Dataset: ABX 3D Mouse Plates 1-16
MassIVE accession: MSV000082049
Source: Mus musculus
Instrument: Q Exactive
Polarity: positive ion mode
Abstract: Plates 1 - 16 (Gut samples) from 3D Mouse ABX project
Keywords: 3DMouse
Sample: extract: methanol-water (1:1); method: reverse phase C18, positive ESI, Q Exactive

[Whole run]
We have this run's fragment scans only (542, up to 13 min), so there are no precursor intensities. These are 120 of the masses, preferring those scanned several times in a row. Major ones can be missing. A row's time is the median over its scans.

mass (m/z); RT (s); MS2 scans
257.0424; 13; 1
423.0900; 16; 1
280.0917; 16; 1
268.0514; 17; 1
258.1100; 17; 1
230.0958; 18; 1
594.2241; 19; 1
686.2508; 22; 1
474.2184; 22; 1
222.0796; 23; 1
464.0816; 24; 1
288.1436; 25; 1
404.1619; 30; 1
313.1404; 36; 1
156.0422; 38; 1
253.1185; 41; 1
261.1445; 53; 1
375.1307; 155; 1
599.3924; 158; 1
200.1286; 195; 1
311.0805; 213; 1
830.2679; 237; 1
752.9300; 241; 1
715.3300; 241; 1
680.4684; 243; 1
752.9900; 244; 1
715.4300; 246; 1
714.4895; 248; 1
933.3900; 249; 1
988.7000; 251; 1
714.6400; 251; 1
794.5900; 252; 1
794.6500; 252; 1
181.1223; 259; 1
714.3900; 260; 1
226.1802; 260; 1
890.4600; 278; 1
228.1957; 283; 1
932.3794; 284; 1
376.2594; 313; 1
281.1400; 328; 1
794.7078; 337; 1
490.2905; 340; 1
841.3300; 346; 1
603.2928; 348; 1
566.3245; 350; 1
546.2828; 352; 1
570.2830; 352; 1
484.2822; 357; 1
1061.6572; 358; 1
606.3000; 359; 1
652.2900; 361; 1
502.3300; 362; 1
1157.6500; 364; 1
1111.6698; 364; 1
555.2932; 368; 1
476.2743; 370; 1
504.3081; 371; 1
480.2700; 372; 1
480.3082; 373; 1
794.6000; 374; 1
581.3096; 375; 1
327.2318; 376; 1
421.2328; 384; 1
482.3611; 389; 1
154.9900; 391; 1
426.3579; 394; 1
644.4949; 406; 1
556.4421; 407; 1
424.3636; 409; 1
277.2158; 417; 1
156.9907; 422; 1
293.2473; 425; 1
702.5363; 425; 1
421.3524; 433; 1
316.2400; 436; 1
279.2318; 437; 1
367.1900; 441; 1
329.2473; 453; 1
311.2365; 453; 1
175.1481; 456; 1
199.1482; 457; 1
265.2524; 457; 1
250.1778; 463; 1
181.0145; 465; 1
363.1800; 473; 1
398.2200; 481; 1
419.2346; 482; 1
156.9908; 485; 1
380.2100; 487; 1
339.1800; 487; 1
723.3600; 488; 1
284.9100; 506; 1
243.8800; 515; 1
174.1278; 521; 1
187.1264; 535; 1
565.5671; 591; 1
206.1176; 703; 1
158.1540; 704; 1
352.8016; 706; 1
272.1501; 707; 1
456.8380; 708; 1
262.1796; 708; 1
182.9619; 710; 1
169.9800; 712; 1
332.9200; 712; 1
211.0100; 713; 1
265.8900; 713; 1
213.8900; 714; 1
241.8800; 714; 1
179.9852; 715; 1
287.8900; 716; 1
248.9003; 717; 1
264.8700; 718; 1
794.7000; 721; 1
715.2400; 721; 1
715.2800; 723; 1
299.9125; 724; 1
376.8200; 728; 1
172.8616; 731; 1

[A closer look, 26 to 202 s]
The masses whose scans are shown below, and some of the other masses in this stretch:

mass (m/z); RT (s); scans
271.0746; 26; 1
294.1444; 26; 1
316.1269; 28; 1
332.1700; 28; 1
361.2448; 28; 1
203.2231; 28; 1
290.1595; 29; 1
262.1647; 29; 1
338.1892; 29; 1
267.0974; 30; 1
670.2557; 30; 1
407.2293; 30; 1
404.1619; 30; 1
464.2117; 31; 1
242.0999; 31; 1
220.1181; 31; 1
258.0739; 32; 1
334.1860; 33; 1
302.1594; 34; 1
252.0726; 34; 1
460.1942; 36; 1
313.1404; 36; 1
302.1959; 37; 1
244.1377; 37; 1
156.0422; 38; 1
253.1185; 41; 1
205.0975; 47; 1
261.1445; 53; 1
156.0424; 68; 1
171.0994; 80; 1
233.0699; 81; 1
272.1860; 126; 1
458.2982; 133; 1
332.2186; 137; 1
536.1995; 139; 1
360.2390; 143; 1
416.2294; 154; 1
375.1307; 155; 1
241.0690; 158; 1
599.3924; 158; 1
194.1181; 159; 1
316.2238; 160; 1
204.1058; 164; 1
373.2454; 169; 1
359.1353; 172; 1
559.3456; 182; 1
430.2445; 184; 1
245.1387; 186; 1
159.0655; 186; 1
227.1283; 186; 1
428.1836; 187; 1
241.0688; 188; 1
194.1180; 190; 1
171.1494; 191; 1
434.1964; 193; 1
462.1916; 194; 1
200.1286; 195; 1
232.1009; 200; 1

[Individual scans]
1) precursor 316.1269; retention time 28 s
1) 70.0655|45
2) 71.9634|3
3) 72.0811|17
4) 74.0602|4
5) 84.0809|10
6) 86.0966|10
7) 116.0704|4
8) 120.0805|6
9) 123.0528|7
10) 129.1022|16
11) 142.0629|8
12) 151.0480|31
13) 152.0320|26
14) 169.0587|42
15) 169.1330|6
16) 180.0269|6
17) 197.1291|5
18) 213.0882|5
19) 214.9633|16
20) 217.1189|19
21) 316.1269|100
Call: [M+Na]+ of C14H19N3O4; probably Phe-Gln, NC(=O)CCC(NC(=O)C(N)Cc1ccccc1)C(=O)O or a near isomer. Likely class: Carboxylic acids and derivatives.
Assigned peaks:
- 70.0655 C4H8N+
- 72.0811 C4H10N+
- 74.0602 C3H8NO+
- 84.0809 C5H10N+
- 86.0966 C5H12N+
- 116.0704 C5H10NO2+
- 120.0805 C8H10N+
- 123.0528 C4H8N2NaO+
- 129.1022 C6H13N2O+
- 142.0629 C8H9NNa+
- 151.0480 C5H8N2NaO2+
- 152.0320 C5H7NNaO3+
- 169.0587 C5H10N2NaO3+
- 169.1330 C9H17N2O+
- 180.0269 C6H7NNaO4+
- 197.1291 C10H17N2O2+
- 213.0882 C12H14NaO2+
- 217.1189 C9H17N2O4+
- 316.1269 C14H19N3NaO4+ precursor

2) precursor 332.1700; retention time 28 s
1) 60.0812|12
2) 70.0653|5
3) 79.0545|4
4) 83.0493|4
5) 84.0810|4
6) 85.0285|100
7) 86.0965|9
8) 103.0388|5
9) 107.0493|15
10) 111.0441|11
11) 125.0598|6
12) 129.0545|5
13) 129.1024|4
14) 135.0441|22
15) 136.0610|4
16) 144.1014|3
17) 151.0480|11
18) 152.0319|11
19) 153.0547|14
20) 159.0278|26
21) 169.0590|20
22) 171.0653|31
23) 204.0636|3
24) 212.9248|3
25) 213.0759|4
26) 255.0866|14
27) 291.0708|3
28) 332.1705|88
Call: Tentatively the lipid CAR 8:2;O3 (C15H25NO7, [M+H]+).
Assigned peaks:
- 60.0812 C3H10N+
- 70.0653 C4H8N+
- 85.0285 C4H5O2+
- 86.0965 C5H12N+
- 103.0388 C4H7O3+
- 107.0493 C7H7O+
- 111.0441 C6H7O2+
- 125.0598 C7H9O2+
- 129.0545 C6H9O3+
- 135.0441 C8H7O2+
- 153.0547 C8H9O3+
- 171.0653 C8H11O4+
- 213.0759 C10H13O5+
- 255.0866 C12H15O6+
- 332.1705 C15H26NO7+ precursor

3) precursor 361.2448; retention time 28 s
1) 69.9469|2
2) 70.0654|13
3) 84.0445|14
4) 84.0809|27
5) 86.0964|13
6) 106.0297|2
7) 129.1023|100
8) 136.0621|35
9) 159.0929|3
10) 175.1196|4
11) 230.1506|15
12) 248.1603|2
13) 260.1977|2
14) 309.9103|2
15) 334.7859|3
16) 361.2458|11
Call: C16H33N4O5+; most likely C16H32N4O5 as [M+H]+. No structure assigned.
Chance of each structure for C16H32N4O5 [M+H]+:
- Thr-Lys-Leu, CC(C)CC(NC(=O)C(CCCCN)NC(=O)C(N)C(C)O)C(=O)O: 27%
- Thr-Lys-Ile, CCC(C)C(NC(=O)C(CCCCN)NC(=O)C(N)C(C)O)C(=O)O: 5%
- something else: 68%
Assigned peaks:
- 70.0654 C4H8N+
- 84.0445 C4H6NO+
- 84.0809 C5H10N+
- 86.0964 C5H12N+
- 129.1023 C6H13N2O+
- 230.1506 C10H20N3O3+
- 361.2458 C16H33N4O5+ precursor

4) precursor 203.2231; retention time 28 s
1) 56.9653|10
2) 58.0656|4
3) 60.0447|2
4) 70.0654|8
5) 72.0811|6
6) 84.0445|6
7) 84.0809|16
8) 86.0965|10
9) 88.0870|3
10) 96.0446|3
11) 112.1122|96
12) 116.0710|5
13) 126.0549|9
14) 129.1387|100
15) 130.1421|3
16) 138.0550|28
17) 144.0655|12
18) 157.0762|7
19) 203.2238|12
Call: Composition C10H27N4+; not identified further. A better scan would help confirm this.

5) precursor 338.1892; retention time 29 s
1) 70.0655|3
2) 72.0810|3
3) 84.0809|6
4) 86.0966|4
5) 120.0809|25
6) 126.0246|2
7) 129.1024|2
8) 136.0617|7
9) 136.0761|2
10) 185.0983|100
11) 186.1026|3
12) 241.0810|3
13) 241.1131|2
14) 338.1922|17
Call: Candidate ion formulas, none certain: C17H28N3O2S+, score 0.55. The first would be C17H27N3O2S as [M+H]+. Assuming C17H28N3O2S+: peaks explained: 120.0809 C8H10N+, 84.0809 C5H10N+. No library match.

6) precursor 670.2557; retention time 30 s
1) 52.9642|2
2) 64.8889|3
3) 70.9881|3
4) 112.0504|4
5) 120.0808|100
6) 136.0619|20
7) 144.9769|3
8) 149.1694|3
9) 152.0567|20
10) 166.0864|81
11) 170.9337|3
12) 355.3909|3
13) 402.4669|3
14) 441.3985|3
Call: Low-mass fragments fit 136.0619 C5H6N5+, 120.0808 C8H10N+. Commonly read as 136.0619 (protonated adenine), 120.0808 (phenylalanine immonium), though other structures fit. No confident formula. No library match.

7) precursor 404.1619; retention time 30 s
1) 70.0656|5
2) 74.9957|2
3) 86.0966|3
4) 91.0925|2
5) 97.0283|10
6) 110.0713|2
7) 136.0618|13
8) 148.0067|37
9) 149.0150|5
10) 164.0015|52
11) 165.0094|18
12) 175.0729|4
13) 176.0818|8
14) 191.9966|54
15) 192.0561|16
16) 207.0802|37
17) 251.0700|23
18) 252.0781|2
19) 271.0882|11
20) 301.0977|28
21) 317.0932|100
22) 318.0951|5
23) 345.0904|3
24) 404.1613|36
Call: Low-mass fragments fit 136.0618 C5H6N5+, 97.0283 C5H5O2+, 70.0656 C4H8N+. No confident formula. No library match.

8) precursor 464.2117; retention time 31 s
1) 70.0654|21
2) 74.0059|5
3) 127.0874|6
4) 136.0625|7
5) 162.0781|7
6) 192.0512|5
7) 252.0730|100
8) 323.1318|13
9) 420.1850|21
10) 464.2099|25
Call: Ion formula probably C25H30N5O2S+. A better scan would help confirm this.

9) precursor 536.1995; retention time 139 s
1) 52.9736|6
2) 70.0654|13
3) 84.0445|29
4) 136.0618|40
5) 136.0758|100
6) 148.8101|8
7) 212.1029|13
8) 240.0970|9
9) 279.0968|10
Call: Composition C23H30N5O10+; not identified further.
Assigned peaks:
- 70.0654 C4H8N+
- 84.0445 C4H6NO+
- 136.0618 C5H6N5+
- 136.0758 C8H10NO+
- 212.1029 C9H14N3O3+
- 240.0970 C10H14N3O4+

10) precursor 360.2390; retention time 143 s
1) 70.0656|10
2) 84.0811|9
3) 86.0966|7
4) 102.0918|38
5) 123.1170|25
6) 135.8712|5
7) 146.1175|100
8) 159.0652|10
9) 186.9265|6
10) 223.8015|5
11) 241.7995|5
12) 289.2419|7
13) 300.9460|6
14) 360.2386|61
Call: C18H34NO6+; most likely C18H33NO6 as [M+H]+. No structure assigned.
Chance of each structure for C18H33NO6 [M+H]+:
- COC(=O)CCC(=O)OC1CC(C)(C)N(OCC(C)(C)O)C(C)(C)C1: 4%
- CC(C)(O)CON1C(C)(C)CC(OC(=O)CCCC(=O)O)CC1(C)C: 3%
- CC1(C)CC(O)CC(C)(C)N1CCOCCOC(=O)CCCC(=O)O (in silico): 3%
- something else: 90%
Assigned peaks:
- 70.0656 C4H8N+
- 84.0811 C5H10N+
- 86.0966 C5H12N+
- 102.0918 C5H12NO+
- 123.1170 C9H15+
- 146.1175 C7H16NO2+
- 159.0652 C7H11O4+
- 360.2386 C18H34NO6+ precursor

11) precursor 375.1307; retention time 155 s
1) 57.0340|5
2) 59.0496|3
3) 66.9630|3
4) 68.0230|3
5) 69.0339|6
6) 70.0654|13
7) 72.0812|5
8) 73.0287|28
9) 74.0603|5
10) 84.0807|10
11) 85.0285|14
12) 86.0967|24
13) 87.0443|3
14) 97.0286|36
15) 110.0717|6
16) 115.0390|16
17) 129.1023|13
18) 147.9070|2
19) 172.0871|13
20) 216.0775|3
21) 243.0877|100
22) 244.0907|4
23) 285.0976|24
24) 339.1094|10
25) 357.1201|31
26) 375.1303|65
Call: C17H19N4O6+; most likely C17H18N4O6 as [M+H]+. No structure assigned. Likely class: Pteridines and derivatives.
Assigned peaks:
- 57.0340 C3H5O+
- 69.0339 C4H5O+
- 70.0654 C4H8N+
- 72.0812 C4H10N+
- 73.0287 C3H5O2+
- 74.0603 C3H8NO+
- 84.0807 C5H10N+
- 85.0285 C4H5O2+
- 86.0967 C5H12N+
- 97.0286 C5H5O2+
- 110.0717 C5H8N3+
- 115.0390 C5H7O3+
- 129.1023 C6H13N2O+
- 172.0871 C10H10N3+
- 243.0877 C12H11N4O2+
- 285.0976 C14H13N4O3+
- 339.1094 C17H15N4O4+
- 357.1201 C17H17N4O5+
- 375.1303 C17H19N4O6+ precursor

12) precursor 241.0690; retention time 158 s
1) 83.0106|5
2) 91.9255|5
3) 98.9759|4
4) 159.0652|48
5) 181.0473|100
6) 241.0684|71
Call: [M+Na]+ of C9H14O6; best candidate, uncertain: triacetin, CC(=O)OCC(COC(C)=O)OC(C)=O.
Chance of each structure for C9H14O6 [M+Na]+:
- triacetin, CC(=O)OCC(COC(C)=O)OC(C)=O: 69%
- something else: 31%
Assigned peaks:
- 83.0106 C2H4NaO2+
- 159.0652 C7H11O4+
- 181.0473 C7H10NaO4+
- 241.0684 C9H14NaO6+ precursor

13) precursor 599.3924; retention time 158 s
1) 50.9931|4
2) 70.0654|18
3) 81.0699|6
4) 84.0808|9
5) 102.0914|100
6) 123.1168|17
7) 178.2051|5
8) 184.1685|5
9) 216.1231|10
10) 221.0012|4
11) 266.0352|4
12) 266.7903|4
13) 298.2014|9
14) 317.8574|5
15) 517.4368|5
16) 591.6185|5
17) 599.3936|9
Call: Low-mass fragments fit 123.1168 C9H15+, 102.0914 C5H12NO+, 84.0808 C5H10N+, 81.0699 C6H9+, 70.0654 C4H8N+. Commonly read as 70.0654 (proline immonium), though other structures fit. No confident formula. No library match.

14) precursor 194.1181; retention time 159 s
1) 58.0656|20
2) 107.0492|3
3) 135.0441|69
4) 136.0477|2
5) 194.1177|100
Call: [M]+ of C11H16NO2; best candidate, uncertain: (4-carboxyphenyl)methyl-trimethylazanium, C[N+](C)(C)Cc1ccc(C(=O)O)cc1.
Chance of each structure for C11H16NO2 [M]+:
- (4-carboxyphenyl)methyl-trimethylazanium, C[N+](C)(C)Cc1ccc(C(=O)O)cc1: 58%
- (3-carboxyphenyl)methyl-trimethylazanium, C[N+](C)(C)Cc1cccc(C(=O)O)c1: 6%
- something else: 36%
Assigned peaks:
- 58.0656 C3H8N+
- 107.0492 C7H7O+
- 135.0441 C8H7O2+
- 194.1177 C11H16NO2+ precursor

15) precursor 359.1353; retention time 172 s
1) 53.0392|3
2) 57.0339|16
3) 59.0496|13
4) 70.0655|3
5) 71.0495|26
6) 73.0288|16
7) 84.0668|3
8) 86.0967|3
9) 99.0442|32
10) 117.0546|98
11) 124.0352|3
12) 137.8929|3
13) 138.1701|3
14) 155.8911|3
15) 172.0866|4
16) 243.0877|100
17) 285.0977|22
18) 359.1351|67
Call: Tentatively CC(=O)C(O)C(O)Cn1c2nc(=O)[nH]c(=O)c-2nc2cc(C)c(C)cc21 or a related isomer (C17H18N4O5, [M+H]+).
Chance of each structure:
- CC(=O)C(O)C(O)Cn1c2nc(=O)[nH]c(=O)c-2nc2cc(C)c(C)cc21 as [M+H]+: 17%
- Cc1cc2nc3c(=O)[nH]c(=O)nc-3n(CC3OCC(O)C3O)c2cc1C as [M+H]+: 15%
- Riboflavin, Cc1cc2nc3c(=O)[nH]c(=O)nc-3n(CC(O)C(O)C(O)CO)c2cc1C as [M+H-H2O]+: 5%
- Cc1cc2nc3c(=O)[nH]c(=O)nc-3n(CC(O)C3COCO3)c2cc1C as [M+H]+: 4%
- something else: 59%
Assigned peaks:
- 57.0339 C3H5O+
- 59.0496 C3H7O+
- 71.0495 C4H7O+
- 73.0288 C3H5O2+
- 99.0442 C5H7O2+
- 117.0546 C5H9O3+
- 172.0866 C10H10N3+
- 243.0877 C12H11N4O2+
- 285.0977 C14H13N4O3+
- 359.1351 C17H19N4O5+ precursor

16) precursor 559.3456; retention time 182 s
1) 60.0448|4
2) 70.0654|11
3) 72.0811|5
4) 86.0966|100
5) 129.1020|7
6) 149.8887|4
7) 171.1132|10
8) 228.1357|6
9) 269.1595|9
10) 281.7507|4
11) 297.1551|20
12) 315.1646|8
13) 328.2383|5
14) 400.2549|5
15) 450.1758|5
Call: C25H47N6O8+; most likely C25H46N6O8 as [M+H]+. No structure assigned. A better scan would help confirm this.
Assigned peaks:
- 70.0654 C4H8N+
- 72.0811 C4H10N+
- 86.0966 C5H12N+
- 129.1020 C6H13N2O+
- 171.1132 C8H15N2O2+
- 269.1595 C11H25O7+
- 400.2549 C18H34N5O5+

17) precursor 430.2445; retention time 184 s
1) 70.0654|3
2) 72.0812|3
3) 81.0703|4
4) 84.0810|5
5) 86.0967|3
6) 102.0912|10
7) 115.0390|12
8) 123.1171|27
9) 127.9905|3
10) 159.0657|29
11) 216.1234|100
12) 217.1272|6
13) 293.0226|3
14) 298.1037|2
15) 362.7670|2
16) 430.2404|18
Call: [M+H]+ of C21H35NO8, probably COC(=O)CCC(=O)OCCN1C(C)(C)CC(OC(=O)CCC(=O)OC)CC1(C)C. Likely class: Carboxylic acids and derivatives.
Chance of each structure for C21H35NO8 [M+H]+:
- COC(=O)CCC(=O)OCCN1C(C)(C)CC(OC(=O)CCC(=O)OC)CC1(C)C: 77%
- something else: 23%
Assigned peaks:
- 84.0810 C5H10N+ tetrahydropyridinium (piperidine type)
- 102.0912 C5H12NO+
- 115.0390 C5H7O3+
- 123.1171 C9H15+
- 159.0657 C7H11O4+
- 216.1234 C10H18NO4+
- 430.2404 C21H36NO8+ precursor

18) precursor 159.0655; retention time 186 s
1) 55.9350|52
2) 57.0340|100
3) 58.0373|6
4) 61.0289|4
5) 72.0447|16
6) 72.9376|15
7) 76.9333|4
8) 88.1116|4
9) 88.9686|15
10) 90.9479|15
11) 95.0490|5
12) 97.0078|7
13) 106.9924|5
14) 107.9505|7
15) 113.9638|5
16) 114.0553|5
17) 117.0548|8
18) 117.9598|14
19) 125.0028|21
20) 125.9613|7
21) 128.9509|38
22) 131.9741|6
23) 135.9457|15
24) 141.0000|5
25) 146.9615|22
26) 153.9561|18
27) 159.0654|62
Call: Ion formula probably C7H11O4+. Possibly formed in the source.

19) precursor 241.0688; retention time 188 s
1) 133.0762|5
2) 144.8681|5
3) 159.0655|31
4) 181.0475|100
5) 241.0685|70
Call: [M+Na]+ of C9H14O6; best candidate, uncertain: triacetin, CC(=O)OCC(COC(C)=O)OC(C)=O.
Chance of each structure for C9H14O6 [M+Na]+:
- triacetin, CC(=O)OCC(COC(C)=O)OC(C)=O: 66%
- dimethyl 3-acetyloxypentanedioate, COC(=O)CC(CC(=O)OC)OC(C)=O: 4%
- something else: 30%
Assigned peaks:
- 159.0655 C7H11O4+
- 181.0475 C7H10NaO4+
- 241.0685 C9H14NaO6+ precursor

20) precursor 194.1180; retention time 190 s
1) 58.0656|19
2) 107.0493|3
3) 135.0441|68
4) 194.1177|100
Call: [M]+ of C11H16NO2; best candidate, uncertain: (4-carboxyphenyl)methyl-trimethylazanium, C[N+](C)(C)Cc1ccc(C(=O)O)cc1.
Chance of each structure for C11H16NO2 [M]+:
- (4-carboxyphenyl)methyl-trimethylazanium, C[N+](C)(C)Cc1ccc(C(=O)O)cc1: 58%
- (3-carboxyphenyl)methyl-trimethylazanium, C[N+](C)(C)Cc1cccc(C(=O)O)c1: 6%
- something else: 36%
Assigned peaks:
- 58.0656 C3H8N+
- 107.0493 C7H7O+
- 135.0441 C8H7O2+
- 194.1177 C11H16NO2+ precursor

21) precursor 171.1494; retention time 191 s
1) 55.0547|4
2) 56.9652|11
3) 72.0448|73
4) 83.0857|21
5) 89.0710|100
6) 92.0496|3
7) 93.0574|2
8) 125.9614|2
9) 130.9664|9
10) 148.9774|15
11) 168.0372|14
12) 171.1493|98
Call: C9H19N2O+; most likely C9H18N2O as [M+H]+. No structure assigned.
Chance of each structure for C9H18N2O [M+H]+:
- 3-Cyclohexyl-1,1-dimethylurea, CN(C)C(=O)NC1CCCCC1: 27%
- something else: 73%
Assigned peaks:
- 72.0448 C3H6NO+
- 83.0857 C6H11+
- 89.0710 C3H9N2O+
- 171.1493 C9H19N2O+ precursor

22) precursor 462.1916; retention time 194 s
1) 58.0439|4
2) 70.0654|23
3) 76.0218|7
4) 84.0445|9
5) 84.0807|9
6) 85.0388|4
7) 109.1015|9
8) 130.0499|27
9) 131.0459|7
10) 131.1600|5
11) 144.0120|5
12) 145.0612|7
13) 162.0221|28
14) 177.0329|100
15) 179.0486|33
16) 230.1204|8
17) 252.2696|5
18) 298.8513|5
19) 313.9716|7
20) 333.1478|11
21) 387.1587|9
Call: C19H32N3O8S+; most likely C19H31N3O8S as [M+H]+. No structure assigned. Likely class: Carboxylic acids and derivatives.
Assigned peaks:
- 70.0654 C4H8N+
- 76.0218 C2H6NS+
- 84.0445 C4H6NO+
- 84.0807 C5H10N+
- 85.0388 C3H5N2O+
- 109.1015 C8H13+
- 130.0499 C5H8NO3+
- 131.0459 C4H7N2O3+
- 144.0120 C5H6NO2S+
- 145.0612 C5H9N2O3+
- 162.0221 C5H8NO3S+
- 230.1204 C11H20NO2S+
- 333.1478 C14H25N2O5S+
- 387.1587 C17H27N2O6S+

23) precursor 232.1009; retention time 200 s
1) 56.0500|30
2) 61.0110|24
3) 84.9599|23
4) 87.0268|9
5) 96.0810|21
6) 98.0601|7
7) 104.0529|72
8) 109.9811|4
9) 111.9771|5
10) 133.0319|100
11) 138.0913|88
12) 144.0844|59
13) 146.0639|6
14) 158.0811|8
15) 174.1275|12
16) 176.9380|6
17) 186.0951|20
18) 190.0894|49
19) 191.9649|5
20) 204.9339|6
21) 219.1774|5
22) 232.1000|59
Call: C10H18NO3S+; most likely C10H17NO3S as [M+H]+. No structure assigned. Likely class: Carboxylic acids and derivatives.
Chance of each structure for C10H17NO3S [M+H]+:
- CSCCC(NC(C)=CC(C)=O)C(=O)O (in silico): 19%
- something else: 81%
Assigned peaks:
- 56.0500 C3H6N+
- 61.0110 C2H5S+
- 87.0268 C4H7S+
- 96.0810 C6H10N+
- 98.0601 C5H8NO+
- 104.0529 C4H10NS+
- 133.0319 C5H9O2S+
- 138.0913 C8H12NO+
- 144.0844 C7H14NS+
- 146.0639 C6H12NOS+
- 158.0811 C7H12NO3+
- 186.0951 C9H16NOS+
- 190.0894 C8H16NO2S+
- 232.1000 C10H18NO3S+ precursor

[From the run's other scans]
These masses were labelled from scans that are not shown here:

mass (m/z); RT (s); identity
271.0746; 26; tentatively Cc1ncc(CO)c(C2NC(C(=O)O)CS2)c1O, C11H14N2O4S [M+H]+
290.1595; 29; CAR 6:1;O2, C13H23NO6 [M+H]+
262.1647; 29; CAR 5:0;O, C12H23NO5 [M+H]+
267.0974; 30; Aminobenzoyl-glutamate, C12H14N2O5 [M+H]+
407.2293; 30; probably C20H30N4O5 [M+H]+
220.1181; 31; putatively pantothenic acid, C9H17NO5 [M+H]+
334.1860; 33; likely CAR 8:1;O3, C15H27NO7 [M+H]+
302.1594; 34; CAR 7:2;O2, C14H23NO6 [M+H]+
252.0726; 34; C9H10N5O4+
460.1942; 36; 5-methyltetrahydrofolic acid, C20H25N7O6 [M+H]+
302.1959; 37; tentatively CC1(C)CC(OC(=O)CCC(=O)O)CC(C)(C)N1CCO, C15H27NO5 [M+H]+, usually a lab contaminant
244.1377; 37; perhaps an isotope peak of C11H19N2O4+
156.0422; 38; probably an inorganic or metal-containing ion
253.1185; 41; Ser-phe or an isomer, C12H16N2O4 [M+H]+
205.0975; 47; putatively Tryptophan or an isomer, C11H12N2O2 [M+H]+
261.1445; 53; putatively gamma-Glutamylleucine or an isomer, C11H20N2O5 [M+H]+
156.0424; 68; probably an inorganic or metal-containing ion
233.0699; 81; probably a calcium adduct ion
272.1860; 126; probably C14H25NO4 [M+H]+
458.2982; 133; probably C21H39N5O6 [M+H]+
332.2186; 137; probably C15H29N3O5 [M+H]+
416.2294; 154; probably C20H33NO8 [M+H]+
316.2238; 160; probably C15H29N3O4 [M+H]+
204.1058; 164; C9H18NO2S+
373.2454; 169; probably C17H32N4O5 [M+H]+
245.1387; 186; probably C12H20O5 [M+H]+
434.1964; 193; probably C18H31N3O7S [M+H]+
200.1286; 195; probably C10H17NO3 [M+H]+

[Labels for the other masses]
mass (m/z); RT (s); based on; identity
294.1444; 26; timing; probably [M+H]+ of the molecule that gives 316.1269 (likely Phe-Gln or an isomer)
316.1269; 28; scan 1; likely Phe-Gln or an isomer, C14H19N3O4 [M+Na]+
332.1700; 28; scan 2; tentatively CAR 8:2;O3, C15H25NO7 [M+H]+
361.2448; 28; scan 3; probably C16H32N4O5 [M+H]+
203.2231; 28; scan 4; probably C10H27N4+
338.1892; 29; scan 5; unlabelled
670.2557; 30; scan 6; unlabelled
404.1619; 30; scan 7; unlabelled
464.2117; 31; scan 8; tentatively C25H30N5O2S+
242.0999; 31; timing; probably [M+Na]+ of the molecule that gives 220.1181 (putatively pantothenic acid)
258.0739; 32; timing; probably [M+K]+ of the molecule that gives 220.1181 (putatively pantothenic acid)
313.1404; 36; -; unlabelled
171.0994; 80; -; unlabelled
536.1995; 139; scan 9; C23H30N5O10+
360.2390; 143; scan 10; probably C18H33NO6 [M+H]+
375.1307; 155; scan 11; probably C17H18N4O6 [M+H]+
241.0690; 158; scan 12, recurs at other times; tentatively triacetin, C9H14O6 [M+Na]+ (perhaps background, or a peak's tail)
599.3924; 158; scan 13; unlabelled
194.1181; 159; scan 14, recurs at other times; tentatively (4-carboxyphenyl)methyl-trimethylazanium, C11H16NO2 [M]+, usually a lab contaminant (perhaps background, or a peak's tail)
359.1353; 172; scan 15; tentatively CC(=O)C(O)C(O)Cn1c2nc(=O)[nH]c(=O)c-2nc2cc(C)c(C)cc21 or an isomer, C17H18N4O5 [M+H]+
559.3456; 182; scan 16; probably C25H46N6O8 [M+H]+
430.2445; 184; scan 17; likely COC(=O)CCC(=O)OCCN1C(C)(C)CC(OC(=O)CCC(=O)OC)CC1(C)C, C21H35NO8 [M+H]+, usually a lab contaminant
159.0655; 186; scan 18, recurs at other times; tentatively C7H11O4+ (perhaps background, or a peak's tail)
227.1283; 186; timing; probably [M+H-H2O]+ of the molecule that gives 245.1387 (C12H20O5)
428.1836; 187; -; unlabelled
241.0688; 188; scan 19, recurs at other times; tentatively triacetin, C9H14O6 [M+Na]+ (perhaps background, or a peak's tail)
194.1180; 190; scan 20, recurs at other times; tentatively (4-carboxyphenyl)methyl-trimethylazanium, C11H16NO2 [M]+, usually a lab contaminant (perhaps background, or a peak's tail)
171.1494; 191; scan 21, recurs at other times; probably C9H18N2O [M+H]+ (perhaps background, or a peak's tail)
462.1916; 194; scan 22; probably C19H31N3O8S [M+H]+
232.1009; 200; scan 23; probably C10H17NO3S [M+H]+

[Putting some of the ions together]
- At 28 s, 2 masses probably come from one molecule, likely Phe-Gln or an isomer (C14H19N3O4): 316.1269 [M+Na]+ and 294.1444 [M+H]+.
- At 31 s, 3 masses probably come from one molecule, putatively pantothenic acid (C9H17NO5): 220.1181 [M+H]+, 242.0999 [M+Na]+ and 258.0739 [M+K]+.
- At 186 s, 2 masses probably come from one molecule, C12H20O5: 245.1387 [M+H]+ and 227.1283 [M+H-H2O]+.